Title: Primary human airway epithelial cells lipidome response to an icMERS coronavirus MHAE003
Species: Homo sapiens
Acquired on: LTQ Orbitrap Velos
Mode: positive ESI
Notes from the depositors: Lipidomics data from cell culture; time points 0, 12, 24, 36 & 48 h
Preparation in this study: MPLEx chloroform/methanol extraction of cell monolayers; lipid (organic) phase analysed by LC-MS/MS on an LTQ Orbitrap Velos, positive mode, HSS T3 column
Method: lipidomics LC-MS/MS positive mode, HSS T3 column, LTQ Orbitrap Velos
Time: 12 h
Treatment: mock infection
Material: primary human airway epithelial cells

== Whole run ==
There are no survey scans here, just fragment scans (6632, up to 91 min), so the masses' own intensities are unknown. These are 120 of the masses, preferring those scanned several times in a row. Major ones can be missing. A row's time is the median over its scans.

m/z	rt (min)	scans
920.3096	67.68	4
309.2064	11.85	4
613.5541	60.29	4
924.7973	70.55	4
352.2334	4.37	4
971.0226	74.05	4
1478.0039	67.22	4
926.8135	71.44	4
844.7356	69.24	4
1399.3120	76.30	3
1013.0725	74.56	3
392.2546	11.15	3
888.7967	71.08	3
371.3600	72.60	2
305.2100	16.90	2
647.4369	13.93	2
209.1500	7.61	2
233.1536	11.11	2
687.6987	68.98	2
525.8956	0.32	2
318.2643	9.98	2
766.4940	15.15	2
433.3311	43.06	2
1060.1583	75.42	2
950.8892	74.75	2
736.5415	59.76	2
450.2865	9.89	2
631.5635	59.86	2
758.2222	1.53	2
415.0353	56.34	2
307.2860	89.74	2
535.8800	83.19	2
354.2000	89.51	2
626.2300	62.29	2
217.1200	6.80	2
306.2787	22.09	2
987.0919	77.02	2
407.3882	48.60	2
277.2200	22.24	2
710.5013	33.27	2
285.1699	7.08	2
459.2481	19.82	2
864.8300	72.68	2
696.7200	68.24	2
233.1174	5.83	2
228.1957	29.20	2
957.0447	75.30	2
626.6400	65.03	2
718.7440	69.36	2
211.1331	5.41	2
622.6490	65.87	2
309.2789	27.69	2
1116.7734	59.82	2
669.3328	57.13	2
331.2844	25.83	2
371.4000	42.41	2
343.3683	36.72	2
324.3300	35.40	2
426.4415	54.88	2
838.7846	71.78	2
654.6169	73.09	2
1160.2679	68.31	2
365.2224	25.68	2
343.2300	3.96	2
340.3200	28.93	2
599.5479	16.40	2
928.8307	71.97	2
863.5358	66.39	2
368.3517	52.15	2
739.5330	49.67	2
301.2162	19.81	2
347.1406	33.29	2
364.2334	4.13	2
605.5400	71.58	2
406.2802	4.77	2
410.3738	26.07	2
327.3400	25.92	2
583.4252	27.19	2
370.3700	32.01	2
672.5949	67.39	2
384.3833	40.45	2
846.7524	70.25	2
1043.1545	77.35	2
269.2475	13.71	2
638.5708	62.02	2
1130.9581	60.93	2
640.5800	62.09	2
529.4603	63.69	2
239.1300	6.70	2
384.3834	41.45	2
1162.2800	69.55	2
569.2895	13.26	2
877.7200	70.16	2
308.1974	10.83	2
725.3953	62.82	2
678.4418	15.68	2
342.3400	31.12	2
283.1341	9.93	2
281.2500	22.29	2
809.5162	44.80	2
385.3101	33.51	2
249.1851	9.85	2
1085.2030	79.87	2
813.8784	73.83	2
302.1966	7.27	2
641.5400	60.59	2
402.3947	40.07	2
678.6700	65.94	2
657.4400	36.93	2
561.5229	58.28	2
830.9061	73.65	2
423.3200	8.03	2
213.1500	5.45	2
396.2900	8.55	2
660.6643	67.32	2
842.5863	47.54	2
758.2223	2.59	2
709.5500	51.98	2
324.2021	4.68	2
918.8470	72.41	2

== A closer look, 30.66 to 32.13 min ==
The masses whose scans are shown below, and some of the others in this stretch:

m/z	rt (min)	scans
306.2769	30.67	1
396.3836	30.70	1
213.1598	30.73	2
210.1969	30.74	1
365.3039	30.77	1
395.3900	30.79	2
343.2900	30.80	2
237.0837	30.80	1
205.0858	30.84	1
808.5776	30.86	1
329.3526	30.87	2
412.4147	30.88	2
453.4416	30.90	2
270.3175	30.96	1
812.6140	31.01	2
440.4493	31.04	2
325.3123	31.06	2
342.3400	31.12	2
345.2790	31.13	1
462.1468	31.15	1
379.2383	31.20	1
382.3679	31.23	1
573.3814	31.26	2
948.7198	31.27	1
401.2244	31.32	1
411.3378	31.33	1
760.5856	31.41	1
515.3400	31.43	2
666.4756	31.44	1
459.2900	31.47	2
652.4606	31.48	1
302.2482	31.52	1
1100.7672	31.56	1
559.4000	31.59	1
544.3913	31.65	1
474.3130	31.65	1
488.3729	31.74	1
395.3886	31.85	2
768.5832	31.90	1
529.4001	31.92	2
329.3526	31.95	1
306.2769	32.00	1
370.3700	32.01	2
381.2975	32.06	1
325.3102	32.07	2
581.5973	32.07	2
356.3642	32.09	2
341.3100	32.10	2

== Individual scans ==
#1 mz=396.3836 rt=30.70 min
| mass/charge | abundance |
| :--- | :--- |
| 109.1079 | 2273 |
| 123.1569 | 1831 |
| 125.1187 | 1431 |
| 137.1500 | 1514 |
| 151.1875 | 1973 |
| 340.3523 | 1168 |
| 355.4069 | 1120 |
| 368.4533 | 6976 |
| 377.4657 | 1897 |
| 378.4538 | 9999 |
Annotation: Ion formula probably C25H50NO2+. This scan alone may not settle the call. Much of the strong signal is not assigned to this ion.

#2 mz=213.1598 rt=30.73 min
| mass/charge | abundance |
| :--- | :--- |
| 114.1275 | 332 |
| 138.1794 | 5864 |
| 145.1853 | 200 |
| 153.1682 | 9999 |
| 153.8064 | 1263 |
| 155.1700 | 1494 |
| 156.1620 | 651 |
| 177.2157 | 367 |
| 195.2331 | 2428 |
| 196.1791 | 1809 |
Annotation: Composition C11H21N2O2+; not identified further. This scan alone may not settle the call. Much of the strong signal is not assigned to this ion.

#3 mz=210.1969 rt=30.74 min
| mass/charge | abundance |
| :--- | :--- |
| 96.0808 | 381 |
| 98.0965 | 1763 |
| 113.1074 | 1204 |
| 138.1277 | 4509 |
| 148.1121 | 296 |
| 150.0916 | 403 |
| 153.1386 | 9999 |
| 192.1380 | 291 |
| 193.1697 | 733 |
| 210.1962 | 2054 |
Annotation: C12H24N3+; most likely C12H23N3 as [M+H]+. No structure assigned. Confidence 0.85.
Annotated peaks: 98.0965 = C6H12N+ | 113.1074 = C6H13N2+ (loss of C6H11N) | 138.1277 = C9H16N+ (loss of C3H8N2) | 153.1386 = C9H17N2+ (loss of C3H7N) | 193.1697 = C12H21N2+ (loss of NH3) | 210.1962 = C12H24N3+ (precursor)

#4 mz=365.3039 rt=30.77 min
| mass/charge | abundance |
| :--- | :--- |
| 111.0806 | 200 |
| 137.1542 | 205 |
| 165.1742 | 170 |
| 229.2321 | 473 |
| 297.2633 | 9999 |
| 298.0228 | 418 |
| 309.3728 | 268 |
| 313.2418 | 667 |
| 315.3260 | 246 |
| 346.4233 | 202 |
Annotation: Ion formula probably C23H41O3+. This scan alone may not settle the call.

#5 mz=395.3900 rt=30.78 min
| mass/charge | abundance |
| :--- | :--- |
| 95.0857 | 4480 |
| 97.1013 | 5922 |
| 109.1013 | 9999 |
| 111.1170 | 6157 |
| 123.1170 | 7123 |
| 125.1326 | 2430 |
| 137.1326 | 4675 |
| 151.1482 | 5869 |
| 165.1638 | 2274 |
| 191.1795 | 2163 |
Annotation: C26H51O2+; most likely C26H50O2 as [M+H]+. No structure assigned. Confidence 0.81.
Annotated peaks: 95.0857 = C7H11+ | 97.1013 = C7H13+ | 109.1013 = C8H13+ | 111.1170 = C8H15+ | 123.1170 = C9H15+ | 125.1326 = C9H17+ | 137.1326 = C10H17+ | 151.1482 = C11H19+ | 165.1638 = C12H21+ | 191.1795 = C14H23+

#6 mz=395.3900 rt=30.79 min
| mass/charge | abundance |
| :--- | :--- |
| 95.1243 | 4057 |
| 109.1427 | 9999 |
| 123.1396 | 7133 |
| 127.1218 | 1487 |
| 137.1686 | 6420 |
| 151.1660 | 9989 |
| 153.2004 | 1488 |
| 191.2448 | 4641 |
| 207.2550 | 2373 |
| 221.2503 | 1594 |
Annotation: Composition C26H51O2+; not identified further. This scan alone may not settle the call. Much of the strong signal is not assigned to this ion.

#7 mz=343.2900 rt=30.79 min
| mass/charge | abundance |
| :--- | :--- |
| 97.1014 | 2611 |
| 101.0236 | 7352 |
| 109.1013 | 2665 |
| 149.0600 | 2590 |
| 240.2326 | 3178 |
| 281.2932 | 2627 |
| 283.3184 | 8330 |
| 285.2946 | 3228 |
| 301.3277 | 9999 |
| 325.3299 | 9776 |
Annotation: Low-mass fragments fit 109.1013 C8H13+, 101.0236 C4H5O3+, 97.1014 C7H13+.

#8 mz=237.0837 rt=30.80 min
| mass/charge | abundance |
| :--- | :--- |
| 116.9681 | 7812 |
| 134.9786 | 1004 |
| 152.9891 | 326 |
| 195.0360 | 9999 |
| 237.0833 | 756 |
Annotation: Reads as inorganic or metal-containing ion. Confidence 0.93.

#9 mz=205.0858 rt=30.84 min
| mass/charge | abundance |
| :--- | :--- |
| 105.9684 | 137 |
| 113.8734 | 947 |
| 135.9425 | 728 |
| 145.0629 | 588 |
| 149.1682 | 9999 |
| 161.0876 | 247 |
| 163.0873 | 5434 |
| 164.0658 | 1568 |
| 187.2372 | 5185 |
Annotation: Ion formula probably C12H13O3+. This scan alone may not settle the call. Much of the strong signal is not assigned to this ion.

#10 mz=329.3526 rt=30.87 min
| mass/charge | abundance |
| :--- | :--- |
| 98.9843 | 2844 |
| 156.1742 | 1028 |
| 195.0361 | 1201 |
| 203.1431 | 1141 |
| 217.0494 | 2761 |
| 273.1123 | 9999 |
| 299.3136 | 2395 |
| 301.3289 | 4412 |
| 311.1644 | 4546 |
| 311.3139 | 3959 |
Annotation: Low-mass fragments fit 156.1742 C10H22N+.

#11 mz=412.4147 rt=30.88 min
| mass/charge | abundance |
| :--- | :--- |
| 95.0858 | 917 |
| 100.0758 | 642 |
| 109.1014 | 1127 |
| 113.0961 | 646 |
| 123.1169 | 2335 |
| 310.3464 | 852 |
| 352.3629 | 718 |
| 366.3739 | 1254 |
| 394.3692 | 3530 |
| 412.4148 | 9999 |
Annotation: Ion formula probably C26H54NO2+. Confidence 0.51.
Annotated peaks: 95.0858 = C7H11+ | 100.0758 = C5H10NO+ | 109.1014 = C8H13+ | 113.0961 = C7H13O+ | 123.1169 = C9H15+ | 310.3464 = C21H44N+ | 366.3739 = C24H48NO+ (loss of C2H6O) | 412.4148 = C26H54NO2+ (precursor)
Candidates for C26H53NO2 [M+H]+, with the chance of each: 2-(icosylamino)-4-methylpentanoic acid, CCCCCCCCCCCCCCCCCCCCNC(CC(C)C)C(=O)O, p=24% | CCCCCCCCCCCCCCCCCCCCNC(C(=O)O)C(C)CC, p=9% | something else, p=67%

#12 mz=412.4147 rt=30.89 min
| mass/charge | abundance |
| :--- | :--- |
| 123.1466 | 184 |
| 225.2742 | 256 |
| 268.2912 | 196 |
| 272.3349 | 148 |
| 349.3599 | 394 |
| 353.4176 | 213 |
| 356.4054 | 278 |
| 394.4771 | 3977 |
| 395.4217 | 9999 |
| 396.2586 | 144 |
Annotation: Ion formula probably C26H54NO2+. This scan alone may not settle the call. Much of the strong signal is not assigned to this ion.

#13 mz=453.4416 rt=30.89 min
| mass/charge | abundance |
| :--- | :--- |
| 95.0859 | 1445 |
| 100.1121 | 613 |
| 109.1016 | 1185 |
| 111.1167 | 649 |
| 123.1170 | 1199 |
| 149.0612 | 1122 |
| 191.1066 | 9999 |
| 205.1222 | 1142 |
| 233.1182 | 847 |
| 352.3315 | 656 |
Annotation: Low-mass fragments fit 123.1170 C9H15+, 111.1167 C8H15+, 109.1016 C8H13+, 100.1121 C6H14N+, 95.0859 C7H11+. Tentative formulas, best first: C28H57N2O2+, score 0.28.

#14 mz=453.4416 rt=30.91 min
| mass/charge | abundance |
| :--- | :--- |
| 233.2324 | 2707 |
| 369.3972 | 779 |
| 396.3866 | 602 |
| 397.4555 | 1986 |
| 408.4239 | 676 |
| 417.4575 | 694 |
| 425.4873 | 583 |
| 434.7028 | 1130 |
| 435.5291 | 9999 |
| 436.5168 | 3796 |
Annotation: Ion formula probably C28H57N2O2+. Another ion of the same compound would help confirm this. Much of the strong signal is not assigned to this ion.

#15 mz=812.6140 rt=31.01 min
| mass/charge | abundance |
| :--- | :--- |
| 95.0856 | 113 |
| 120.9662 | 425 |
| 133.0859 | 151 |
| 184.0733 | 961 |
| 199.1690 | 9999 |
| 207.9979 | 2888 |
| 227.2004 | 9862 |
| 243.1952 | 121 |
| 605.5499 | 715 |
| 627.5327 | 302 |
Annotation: [M+NH4]+ of C42H82O13; probably CCCCCCCCCCCC(=O)OCCOCCOCCOCCOCCOCCOCCOCCOCCOCCOC(=O)CCCCCCCCC or a near isomer. Confidence 0.76.
Annotated peaks: 199.1690 = C12H23O2+ | 227.2004 = C14H27O2+ | 605.5499 = C39H73O4+

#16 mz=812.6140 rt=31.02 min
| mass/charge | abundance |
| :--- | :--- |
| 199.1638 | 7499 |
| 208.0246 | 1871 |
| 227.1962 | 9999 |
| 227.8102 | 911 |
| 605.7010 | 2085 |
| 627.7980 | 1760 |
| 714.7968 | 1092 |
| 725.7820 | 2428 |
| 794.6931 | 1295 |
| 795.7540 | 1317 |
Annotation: Ion formula probably C46H87NO8P+. Much of the strong signal is not assigned to this ion.

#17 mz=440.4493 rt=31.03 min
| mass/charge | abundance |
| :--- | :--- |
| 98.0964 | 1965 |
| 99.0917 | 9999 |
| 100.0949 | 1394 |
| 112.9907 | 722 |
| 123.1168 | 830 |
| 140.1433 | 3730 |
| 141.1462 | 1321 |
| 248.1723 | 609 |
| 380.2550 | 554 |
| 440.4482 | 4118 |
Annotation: Low-mass fragments fit 140.1433 C9H18N+, 123.1168 C9H15+, 99.0917 C5H11N2+, 98.0964 C6H12N+.

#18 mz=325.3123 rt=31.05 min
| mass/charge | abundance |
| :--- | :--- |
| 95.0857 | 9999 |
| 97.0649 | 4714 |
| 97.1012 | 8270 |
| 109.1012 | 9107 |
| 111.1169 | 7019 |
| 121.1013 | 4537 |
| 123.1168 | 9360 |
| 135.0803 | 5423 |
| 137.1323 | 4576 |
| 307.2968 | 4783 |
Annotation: C21H41O2+; most likely C21H40O2 as [M+H]+. No structure assigned. Confidence 0.88.
Annotated peaks: 95.0857 = C7H11+ | 97.0649 = C6H9O+ | 97.1012 = C7H13+ | 109.1012 = C8H13+ | 111.1169 = C8H15+ | 121.1013 = C9H13+ | 123.1168 = C9H15+ | 137.1323 = C10H17+

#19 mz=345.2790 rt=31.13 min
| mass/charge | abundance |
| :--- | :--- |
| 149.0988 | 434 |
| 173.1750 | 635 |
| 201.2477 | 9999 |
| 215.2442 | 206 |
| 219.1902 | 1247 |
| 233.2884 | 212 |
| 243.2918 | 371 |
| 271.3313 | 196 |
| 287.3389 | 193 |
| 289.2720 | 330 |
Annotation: Ion formula probably C23H37O2+. This scan alone may not settle the call. Much of the strong signal is not assigned to this ion.

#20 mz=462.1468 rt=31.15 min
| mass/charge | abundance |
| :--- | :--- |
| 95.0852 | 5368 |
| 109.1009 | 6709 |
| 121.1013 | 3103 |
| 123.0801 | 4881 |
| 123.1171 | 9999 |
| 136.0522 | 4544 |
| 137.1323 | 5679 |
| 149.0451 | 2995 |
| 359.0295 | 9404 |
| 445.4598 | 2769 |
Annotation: Tentatively Cc1cc(Cl)ccc1S(=O)(=O)NCC1C2CCC(CC2)C1C=CCCCC(=O)O (C22H30ClNO4S, [M+Na]+). Confidence 0.56.
Annotated peaks: 95.0852 = C7H11+ | 109.1009 = C8H13+ | 121.1013 = C9H13+ | 123.0801 = C8H11O+ | 123.1171 = C9H15+ | 136.0522 = C5H11ClNO+ | 137.1323 = C10H17+
Candidates for C22H30ClNO4S [M+Na]+, with the chance of each: Cc1cc(Cl)ccc1S(=O)(=O)NCC1C2CCC(CC2)C1C=CCCCC(=O)O, p=56% | something else, p=44%

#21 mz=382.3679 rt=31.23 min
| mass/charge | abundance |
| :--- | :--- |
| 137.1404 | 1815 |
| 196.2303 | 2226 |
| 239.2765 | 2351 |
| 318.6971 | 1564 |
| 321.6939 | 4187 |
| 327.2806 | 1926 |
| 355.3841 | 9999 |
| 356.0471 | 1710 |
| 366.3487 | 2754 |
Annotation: Ion formula probably C24H48NO2+. Much of the strong signal is not assigned to this ion.

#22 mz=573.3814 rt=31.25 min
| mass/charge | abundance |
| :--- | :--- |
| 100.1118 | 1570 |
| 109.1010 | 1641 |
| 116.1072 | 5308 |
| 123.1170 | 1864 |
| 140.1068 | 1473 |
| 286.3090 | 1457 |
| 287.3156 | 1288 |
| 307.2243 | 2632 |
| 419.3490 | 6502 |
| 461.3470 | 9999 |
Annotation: Low-mass fragments fit 123.1170 C9H15+, 109.1010 C8H13+, 100.1118 C6H14N+.

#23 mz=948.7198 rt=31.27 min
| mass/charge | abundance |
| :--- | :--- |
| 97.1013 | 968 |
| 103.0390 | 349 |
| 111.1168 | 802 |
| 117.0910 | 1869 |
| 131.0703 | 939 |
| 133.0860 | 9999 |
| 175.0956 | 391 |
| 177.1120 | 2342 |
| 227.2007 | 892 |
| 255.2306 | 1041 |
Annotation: [M+NH4]+ of C48H98O16; a weak lead is CCCCCCCCCCCCCCCCCCOCCOCCOCCOCCOCCOCCOCCOCCOCCOCCOCCOCCOCCOCCOCCO or something close to it. Confidence 0.60.
Annotated peaks: 97.1013 = C7H13+ | 111.1168 = C8H15+ | 117.0910 = C6H13O2+ | 131.0703 = C6H11O3+ | 133.0860 = C6H13O3+ | 177.1120 = C8H17O4+ | 227.2007 = C14H27O2+ | 255.2306 = C16H31O2+

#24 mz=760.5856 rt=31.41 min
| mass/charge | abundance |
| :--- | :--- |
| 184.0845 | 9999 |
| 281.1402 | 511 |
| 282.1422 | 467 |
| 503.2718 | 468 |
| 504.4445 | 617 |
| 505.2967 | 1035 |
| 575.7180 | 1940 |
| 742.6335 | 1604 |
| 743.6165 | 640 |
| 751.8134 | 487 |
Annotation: Ion formula probably C42H83NO8P+. This scan alone may not settle the call.

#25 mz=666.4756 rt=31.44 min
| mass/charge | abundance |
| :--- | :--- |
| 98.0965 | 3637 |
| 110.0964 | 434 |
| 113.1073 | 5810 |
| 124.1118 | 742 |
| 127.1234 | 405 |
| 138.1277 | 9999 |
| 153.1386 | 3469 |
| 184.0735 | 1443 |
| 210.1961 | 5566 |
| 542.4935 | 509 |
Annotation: Low-mass fragments fit 153.1386 C9H17N2+, 138.1277 C9H16N+, 124.1118 C8H14N+, 113.1073 C6H13N2+, 98.0965 C6H12N+.

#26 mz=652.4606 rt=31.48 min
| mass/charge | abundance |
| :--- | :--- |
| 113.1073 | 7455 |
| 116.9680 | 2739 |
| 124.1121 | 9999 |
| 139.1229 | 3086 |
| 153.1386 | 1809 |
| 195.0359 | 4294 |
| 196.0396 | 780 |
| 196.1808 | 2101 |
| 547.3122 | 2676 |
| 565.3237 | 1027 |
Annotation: Low-mass fragments fit 153.1386 C9H17N2+, 139.1229 C8H15N2+, 124.1121 C8H14N+, 113.1073 C6H13N2+.

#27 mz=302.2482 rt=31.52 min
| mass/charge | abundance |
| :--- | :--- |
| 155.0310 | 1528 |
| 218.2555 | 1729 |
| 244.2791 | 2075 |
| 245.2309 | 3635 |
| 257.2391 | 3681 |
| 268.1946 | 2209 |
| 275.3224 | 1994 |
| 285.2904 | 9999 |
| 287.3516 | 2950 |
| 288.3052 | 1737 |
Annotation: Ion formula probably C20H32NO+. This scan alone may not settle the call.

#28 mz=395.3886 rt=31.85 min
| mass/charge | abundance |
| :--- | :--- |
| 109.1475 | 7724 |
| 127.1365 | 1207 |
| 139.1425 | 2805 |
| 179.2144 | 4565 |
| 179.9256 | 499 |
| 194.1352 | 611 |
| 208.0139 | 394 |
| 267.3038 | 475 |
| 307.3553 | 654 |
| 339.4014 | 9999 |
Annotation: Composition C26H51O2+; not identified further. This scan alone may not settle the call. Much of the strong signal is not assigned to this ion.

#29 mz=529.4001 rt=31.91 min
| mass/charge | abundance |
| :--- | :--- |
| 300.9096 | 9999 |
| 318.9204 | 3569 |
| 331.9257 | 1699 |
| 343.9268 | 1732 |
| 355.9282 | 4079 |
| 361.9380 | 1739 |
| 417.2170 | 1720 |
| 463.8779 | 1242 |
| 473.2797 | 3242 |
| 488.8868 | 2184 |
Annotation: Ion formula probably C32H53N2O4+. Another ion of the same compound would help confirm this. Much of the strong signal is not assigned to this ion.

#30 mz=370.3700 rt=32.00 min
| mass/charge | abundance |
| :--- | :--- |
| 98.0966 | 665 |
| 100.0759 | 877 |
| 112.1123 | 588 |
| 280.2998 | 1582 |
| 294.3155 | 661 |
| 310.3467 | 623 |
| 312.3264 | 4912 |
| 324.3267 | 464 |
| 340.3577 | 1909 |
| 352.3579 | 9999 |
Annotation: C23H48NO2+; most likely C23H47NO2 as [M+H]+. No structure assigned. Confidence 0.75.
Annotated peaks: 98.0966 = C6H12N+ | 100.0759 = C5H10NO+ | 112.1123 = C7H14N+ | 280.2998 = C19H38N+ (loss of C4H10O2) | 294.3155 = C20H40N+ (loss of C3H8O2) | 310.3467 = C21H44N+ (loss of C2H4O2) | 312.3264 = C20H42NO+ (loss of C3H6O) | 324.3267 = C21H42NO+ (loss of C2H6O) | 340.3577 = C22H46NO+ (loss of CH2O) | 352.3579 = C23H46NO+ (loss of H2O)

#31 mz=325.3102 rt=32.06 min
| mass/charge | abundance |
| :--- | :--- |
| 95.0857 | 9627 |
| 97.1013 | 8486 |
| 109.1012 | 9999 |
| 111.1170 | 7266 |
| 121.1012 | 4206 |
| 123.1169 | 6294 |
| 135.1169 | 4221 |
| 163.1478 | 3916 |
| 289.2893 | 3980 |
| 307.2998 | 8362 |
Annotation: C21H41O2+; most likely C21H40O2 as [M+H]+. No structure assigned. Confidence 0.90.
Annotated peaks: 95.0857 = C7H11+ | 97.1013 = C7H13+ | 109.1012 = C8H13+ | 111.1170 = C8H15+ | 121.1012 = C9H13+ | 123.1169 = C9H15+ | 135.1169 = C10H15+ | 163.1478 = C12H19+ | 289.2893 = C21H37+ (loss of 2 H2O) | 307.2998 = C21H39O+ (loss of H2O)

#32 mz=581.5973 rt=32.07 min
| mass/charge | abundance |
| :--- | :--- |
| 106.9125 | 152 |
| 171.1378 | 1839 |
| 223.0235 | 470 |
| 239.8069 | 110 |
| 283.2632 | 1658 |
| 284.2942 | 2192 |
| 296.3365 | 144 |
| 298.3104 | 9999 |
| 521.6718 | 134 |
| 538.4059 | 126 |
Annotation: Tentative formulas, best first: C37H77N2O2+, score 0.40.

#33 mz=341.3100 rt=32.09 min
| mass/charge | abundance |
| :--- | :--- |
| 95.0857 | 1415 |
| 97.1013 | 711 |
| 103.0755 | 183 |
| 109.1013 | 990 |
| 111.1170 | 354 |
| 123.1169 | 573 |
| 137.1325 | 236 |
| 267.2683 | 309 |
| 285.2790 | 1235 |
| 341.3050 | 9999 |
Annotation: Low-mass fragments fit 137.1325 C10H17+, 123.1169 C9H15+, 111.1170 C8H15+, 109.1013 C8H13+, 97.1013 C7H13+, 95.0857 C7H11+.

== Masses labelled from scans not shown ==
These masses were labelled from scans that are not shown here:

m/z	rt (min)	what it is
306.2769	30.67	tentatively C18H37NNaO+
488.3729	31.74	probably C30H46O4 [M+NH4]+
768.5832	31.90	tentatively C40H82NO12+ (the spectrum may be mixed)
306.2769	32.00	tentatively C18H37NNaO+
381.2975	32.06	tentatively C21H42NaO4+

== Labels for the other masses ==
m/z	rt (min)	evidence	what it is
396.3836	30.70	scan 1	tentatively C25H50NO2+ (the spectrum may be mixed)
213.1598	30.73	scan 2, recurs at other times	probably C11H21N2O2+ (the spectrum may be mixed) (perhaps background, or a peak's tail)
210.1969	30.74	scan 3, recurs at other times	probably C12H23N3 [M+H]+ (perhaps background, or a peak's tail)
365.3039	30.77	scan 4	tentatively C23H41O3+
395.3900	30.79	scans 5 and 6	probably C26H50O2 [M+H]+
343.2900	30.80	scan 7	unknown
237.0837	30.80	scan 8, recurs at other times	probably an inorganic or metal-containing ion (perhaps background, or a peak's tail)
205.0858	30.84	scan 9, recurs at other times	tentatively C12H13O3+ (the spectrum may be mixed) (perhaps background, or a peak's tail)
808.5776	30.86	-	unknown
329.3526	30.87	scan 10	unknown
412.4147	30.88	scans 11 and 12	tentatively C26H54NO2+
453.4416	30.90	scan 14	tentatively C28H57N2O2+ (the spectrum may be mixed)
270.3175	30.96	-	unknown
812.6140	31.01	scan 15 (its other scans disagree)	likely CCCCCCCCCCCC(=O)OCCOCCOCCOCCOCCOCCOCCOCCOCCOCCOC(=O)CCCCCCCCC or an isomer, C42H82O13 [M+NH4]+, usually a lab contaminant
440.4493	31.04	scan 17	unknown
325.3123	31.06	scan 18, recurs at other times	probably C21H40O2 [M+H]+ (perhaps background, or a peak's tail)
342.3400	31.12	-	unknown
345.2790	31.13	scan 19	tentatively C23H37O2+ (the spectrum may be mixed)
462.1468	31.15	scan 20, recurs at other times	tentatively Cc1cc(Cl)ccc1S(=O)(=O)NCC1C2CCC(CC2)C1C=CCCCC(=O)O, C22H30ClNO4S [M+Na]+ (perhaps background, or a peak's tail)
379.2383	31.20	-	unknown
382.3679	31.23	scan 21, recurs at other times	tentatively C24H48NO2+ (the spectrum may be mixed) (perhaps background, or a peak's tail)
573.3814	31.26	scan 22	unknown
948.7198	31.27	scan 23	tentatively CCCCCCCCCCCCCCCCCCOCCOCCOCCOCCOCCOCCOCCOCCOCCOCCOCCOCCOCCOCCOCCO or an isomer, C48H98O16 [M+NH4]+, usually a lab contaminant
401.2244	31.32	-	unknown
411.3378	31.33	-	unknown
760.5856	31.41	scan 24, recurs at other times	tentatively C42H83NO8P+ (perhaps background, or a peak's tail)
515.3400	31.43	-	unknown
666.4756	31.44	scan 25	unknown
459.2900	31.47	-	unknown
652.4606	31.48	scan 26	unknown
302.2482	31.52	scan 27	tentatively C20H32NO+
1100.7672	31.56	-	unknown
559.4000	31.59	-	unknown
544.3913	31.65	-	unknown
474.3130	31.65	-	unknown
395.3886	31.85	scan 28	probably C26H51O2+ (the spectrum may be mixed)
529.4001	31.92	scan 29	tentatively C32H53N2O4+ (the spectrum may be mixed)
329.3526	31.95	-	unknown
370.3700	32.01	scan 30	probably C23H47NO2 [M+H]+
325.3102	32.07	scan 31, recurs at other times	probably C21H40O2 [M+H]+ (perhaps background, or a peak's tail)
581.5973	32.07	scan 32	unknown
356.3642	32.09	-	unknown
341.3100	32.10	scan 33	unknown